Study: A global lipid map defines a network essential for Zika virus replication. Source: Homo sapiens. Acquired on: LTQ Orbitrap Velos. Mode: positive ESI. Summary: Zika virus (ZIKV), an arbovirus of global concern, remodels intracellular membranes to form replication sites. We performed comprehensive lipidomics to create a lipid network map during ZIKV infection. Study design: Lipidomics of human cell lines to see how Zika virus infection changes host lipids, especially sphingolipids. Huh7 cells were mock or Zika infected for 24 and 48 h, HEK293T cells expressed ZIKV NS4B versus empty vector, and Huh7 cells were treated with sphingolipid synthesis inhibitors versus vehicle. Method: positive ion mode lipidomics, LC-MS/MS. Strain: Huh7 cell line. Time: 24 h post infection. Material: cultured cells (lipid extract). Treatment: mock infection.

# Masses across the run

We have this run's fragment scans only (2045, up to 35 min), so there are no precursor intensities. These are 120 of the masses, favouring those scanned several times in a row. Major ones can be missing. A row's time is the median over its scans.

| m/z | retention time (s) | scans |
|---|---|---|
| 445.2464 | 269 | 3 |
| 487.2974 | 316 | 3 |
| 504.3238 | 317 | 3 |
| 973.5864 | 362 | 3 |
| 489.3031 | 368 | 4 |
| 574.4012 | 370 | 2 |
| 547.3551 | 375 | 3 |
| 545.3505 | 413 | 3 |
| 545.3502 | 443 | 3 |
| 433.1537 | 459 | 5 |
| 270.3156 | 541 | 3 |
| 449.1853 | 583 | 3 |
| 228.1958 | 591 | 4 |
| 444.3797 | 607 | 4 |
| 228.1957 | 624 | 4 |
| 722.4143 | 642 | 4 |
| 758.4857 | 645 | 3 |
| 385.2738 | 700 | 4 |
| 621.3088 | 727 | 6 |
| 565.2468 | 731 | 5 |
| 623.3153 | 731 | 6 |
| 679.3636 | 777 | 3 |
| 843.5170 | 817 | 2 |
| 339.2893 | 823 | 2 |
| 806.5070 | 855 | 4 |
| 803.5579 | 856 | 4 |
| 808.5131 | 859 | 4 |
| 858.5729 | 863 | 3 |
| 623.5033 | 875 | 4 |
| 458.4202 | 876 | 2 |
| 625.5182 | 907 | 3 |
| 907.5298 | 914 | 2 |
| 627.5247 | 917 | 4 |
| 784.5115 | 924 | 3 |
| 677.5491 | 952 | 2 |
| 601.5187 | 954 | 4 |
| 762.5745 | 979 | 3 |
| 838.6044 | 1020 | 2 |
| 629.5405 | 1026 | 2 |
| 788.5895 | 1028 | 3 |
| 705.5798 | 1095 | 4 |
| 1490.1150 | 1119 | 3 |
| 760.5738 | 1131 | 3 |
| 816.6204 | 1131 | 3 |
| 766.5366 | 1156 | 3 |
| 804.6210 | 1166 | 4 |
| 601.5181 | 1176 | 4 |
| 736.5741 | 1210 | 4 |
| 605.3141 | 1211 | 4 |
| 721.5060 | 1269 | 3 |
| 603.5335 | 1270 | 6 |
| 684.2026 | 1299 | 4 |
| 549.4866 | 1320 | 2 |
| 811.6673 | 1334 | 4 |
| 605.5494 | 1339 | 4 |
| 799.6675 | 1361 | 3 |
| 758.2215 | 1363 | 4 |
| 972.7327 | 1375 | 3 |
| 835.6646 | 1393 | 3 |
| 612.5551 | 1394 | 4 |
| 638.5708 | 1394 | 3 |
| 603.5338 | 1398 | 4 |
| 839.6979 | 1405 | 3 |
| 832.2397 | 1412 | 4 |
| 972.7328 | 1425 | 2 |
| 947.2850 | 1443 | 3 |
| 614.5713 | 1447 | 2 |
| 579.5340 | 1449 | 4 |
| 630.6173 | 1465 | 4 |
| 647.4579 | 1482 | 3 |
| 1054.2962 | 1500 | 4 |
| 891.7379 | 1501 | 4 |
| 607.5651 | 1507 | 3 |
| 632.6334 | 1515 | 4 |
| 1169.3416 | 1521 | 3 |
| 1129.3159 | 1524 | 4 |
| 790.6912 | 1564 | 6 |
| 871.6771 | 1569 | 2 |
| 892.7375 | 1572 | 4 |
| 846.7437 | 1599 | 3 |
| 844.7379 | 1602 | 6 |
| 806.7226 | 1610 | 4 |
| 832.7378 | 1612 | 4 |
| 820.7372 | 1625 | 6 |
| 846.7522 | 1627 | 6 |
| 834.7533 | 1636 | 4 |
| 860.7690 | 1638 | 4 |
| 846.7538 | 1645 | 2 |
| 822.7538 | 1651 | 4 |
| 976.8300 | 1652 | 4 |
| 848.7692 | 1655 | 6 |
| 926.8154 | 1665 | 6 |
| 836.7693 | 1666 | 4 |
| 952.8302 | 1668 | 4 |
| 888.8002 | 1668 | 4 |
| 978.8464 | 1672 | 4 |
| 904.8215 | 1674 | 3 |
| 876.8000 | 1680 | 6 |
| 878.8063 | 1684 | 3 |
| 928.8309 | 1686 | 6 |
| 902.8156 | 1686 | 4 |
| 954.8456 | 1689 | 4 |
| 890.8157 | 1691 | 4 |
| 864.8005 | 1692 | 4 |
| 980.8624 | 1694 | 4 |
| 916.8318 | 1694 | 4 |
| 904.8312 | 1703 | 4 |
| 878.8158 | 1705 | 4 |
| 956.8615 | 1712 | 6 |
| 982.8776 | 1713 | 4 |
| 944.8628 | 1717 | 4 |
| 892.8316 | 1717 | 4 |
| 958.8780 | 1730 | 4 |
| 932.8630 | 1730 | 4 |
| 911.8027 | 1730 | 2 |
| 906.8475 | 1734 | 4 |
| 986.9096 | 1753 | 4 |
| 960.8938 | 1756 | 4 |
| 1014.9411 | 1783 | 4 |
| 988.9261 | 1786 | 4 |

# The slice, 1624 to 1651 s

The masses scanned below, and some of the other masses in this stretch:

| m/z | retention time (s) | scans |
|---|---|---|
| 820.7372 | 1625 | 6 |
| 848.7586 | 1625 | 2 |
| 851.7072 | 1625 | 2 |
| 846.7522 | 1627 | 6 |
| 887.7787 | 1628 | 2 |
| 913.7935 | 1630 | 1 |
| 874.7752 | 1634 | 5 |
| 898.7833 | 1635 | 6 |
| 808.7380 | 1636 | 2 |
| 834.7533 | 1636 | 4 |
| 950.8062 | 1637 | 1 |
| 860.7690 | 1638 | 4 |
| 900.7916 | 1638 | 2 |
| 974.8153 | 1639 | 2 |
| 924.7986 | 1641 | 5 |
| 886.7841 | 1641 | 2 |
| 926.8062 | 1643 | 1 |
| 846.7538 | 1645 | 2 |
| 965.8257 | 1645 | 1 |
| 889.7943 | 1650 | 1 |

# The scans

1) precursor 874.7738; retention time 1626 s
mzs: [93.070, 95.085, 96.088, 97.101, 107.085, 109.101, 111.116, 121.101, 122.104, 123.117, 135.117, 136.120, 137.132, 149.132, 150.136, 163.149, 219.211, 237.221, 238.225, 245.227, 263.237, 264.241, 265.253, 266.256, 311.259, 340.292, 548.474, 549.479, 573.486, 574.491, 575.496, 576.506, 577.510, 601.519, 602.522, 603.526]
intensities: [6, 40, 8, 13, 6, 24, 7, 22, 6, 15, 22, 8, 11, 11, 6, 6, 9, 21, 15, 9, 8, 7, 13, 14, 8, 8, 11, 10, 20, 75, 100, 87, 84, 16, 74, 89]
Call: Best ion formula, uncertain: C55H102NO6+. The selected precursor is its M+2 isotope peak.

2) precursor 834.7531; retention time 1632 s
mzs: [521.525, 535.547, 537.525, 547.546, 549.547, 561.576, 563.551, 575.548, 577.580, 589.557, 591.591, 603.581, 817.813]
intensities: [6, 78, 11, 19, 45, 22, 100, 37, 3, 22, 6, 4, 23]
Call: Composition C52H100NO6+; not identified further. This scan alone may not settle the call.

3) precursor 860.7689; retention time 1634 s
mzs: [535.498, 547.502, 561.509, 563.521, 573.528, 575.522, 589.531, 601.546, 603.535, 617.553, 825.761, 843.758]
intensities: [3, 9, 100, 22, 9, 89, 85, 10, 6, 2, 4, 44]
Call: Composition C54H102NO6+; not identified further. This scan alone may not settle the call.

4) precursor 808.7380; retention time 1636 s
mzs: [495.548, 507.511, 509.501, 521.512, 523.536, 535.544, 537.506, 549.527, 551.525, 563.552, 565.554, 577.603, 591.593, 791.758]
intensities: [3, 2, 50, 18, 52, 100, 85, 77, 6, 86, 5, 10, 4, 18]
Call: Best ion formula, uncertain: C50H98NO6+. This scan alone may not settle the call.

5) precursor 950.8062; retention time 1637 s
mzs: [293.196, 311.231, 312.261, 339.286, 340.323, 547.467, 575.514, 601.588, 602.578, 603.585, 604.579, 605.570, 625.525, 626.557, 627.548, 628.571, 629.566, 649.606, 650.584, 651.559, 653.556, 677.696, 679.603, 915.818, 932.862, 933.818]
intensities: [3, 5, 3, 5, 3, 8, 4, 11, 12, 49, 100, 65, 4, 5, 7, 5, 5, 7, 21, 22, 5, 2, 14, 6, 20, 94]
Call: Best ion formula, uncertain: C61H106NO6+. The selected precursor is its M+2 isotope peak. (p = 0.79)

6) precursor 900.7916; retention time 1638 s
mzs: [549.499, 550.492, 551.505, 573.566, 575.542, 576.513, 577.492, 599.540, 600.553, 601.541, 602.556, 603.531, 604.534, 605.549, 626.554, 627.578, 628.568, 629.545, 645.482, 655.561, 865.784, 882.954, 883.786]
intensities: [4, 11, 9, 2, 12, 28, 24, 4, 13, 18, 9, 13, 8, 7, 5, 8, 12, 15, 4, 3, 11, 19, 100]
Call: Best ion formula, uncertain: C57H104NO6+. The selected precursor is its M+2 isotope peak.

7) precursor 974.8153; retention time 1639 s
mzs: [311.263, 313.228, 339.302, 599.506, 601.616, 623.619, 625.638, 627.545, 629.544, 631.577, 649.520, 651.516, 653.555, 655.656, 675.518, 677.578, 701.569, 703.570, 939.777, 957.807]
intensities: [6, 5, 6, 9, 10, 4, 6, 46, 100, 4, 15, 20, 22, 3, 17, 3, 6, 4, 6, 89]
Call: Composition C63H108NO6+; not identified further.

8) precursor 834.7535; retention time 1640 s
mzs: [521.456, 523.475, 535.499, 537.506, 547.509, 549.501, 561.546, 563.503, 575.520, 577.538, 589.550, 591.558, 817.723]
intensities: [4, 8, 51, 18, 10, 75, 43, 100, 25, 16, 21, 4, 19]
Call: Composition C52H100NO6+; not identified further.

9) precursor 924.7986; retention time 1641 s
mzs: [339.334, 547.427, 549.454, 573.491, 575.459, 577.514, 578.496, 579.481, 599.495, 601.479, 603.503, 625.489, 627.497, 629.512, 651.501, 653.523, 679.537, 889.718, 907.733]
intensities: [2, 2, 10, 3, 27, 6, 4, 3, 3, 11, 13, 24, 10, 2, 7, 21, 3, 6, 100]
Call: Best ion formula, uncertain: C59H106NO6+. Much of the strong signal is not assigned to this ion.

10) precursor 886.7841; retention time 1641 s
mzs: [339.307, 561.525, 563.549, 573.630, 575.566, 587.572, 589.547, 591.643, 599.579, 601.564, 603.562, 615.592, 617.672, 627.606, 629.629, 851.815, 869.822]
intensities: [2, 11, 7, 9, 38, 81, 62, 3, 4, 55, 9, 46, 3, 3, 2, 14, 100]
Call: Composition C56H104NO6+; not identified further. This scan alone may not settle the call.

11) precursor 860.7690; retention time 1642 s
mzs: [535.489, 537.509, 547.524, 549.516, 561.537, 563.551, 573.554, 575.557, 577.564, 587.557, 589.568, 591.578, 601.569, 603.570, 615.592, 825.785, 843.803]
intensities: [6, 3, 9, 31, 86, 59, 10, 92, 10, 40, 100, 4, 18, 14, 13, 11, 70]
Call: Composition C54H102NO6+; not identified further. This scan alone may not settle the call.

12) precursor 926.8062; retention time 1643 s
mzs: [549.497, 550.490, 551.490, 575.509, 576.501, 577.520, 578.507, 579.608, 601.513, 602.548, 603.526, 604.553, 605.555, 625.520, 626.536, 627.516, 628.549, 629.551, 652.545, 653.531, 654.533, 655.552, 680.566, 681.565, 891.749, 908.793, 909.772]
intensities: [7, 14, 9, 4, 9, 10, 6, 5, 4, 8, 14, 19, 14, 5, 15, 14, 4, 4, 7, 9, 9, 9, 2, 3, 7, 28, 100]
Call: Composition C59H106NO6+; not identified further. The selected precursor is its M+2 isotope peak.

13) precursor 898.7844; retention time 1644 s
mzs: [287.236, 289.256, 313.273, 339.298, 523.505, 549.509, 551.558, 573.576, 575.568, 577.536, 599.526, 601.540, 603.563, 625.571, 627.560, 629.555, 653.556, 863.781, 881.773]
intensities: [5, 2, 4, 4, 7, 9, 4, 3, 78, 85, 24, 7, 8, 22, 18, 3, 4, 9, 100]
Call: Best ion formula, uncertain: C57H104NO6+.

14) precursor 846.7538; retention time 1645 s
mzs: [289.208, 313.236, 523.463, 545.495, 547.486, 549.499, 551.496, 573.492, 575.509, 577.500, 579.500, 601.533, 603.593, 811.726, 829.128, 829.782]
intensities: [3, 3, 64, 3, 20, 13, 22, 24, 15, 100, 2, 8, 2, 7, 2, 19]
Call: Composition C53H100NO6+; not identified further.

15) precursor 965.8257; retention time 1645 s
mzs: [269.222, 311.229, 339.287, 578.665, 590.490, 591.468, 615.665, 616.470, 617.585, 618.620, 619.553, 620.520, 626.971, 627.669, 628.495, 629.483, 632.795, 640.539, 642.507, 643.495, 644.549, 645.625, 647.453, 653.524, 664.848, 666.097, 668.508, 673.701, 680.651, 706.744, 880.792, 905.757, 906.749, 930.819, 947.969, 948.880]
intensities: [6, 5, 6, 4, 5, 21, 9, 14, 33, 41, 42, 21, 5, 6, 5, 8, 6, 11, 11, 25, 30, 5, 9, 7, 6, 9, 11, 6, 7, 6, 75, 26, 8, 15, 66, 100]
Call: Composition C61H109N2O6+; not identified further. This ion alone may not settle the call.

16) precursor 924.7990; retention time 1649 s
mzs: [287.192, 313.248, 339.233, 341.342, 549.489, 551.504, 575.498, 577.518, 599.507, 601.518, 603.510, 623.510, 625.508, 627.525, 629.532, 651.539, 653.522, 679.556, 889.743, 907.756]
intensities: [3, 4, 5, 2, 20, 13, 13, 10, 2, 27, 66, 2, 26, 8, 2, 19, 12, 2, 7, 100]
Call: Composition C59H106NO6+; not identified further.

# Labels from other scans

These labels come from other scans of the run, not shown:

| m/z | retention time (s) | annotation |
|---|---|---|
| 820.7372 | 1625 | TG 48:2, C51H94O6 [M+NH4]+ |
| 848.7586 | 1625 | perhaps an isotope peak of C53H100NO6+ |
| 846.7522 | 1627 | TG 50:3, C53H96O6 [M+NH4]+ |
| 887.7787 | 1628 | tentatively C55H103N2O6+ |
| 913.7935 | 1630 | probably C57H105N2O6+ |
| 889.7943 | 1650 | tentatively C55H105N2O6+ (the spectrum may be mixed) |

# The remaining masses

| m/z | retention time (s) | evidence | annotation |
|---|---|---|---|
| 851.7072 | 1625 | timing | probably [M+Na]+ of the molecule that gives 846.7522 (TG 50:3) |
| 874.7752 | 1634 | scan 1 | perhaps an isotope peak of C55H102NO6+ |
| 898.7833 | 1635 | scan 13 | tentatively C57H104NO6+ |
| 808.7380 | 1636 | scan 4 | tentatively C50H98NO6+ |
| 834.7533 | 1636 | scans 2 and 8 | probably C52H100NO6+ |
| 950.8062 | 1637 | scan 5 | perhaps an isotope peak of C61H106NO6+ |
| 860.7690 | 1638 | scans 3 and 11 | probably C54H102NO6+ |
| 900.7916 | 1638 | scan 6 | perhaps an isotope peak of C57H104NO6+ |
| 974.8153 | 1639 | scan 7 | probably C63H108NO6+ |
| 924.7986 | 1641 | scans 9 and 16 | tentatively C59H106NO6+ (the spectrum may be mixed) |
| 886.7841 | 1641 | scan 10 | probably C56H104NO6+ |
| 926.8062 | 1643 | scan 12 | perhaps an isotope peak of C59H106NO6+ |
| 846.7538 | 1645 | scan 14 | probably C53H100NO6+ |
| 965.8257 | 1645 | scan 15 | probably C61H109N2O6+ |

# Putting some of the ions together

- At 1627 s, 2 masses probably come from one molecule, TG 50:3 (C53H96O6): 846.7522 [M+NH4]+ and 851.7072 [M+Na]+.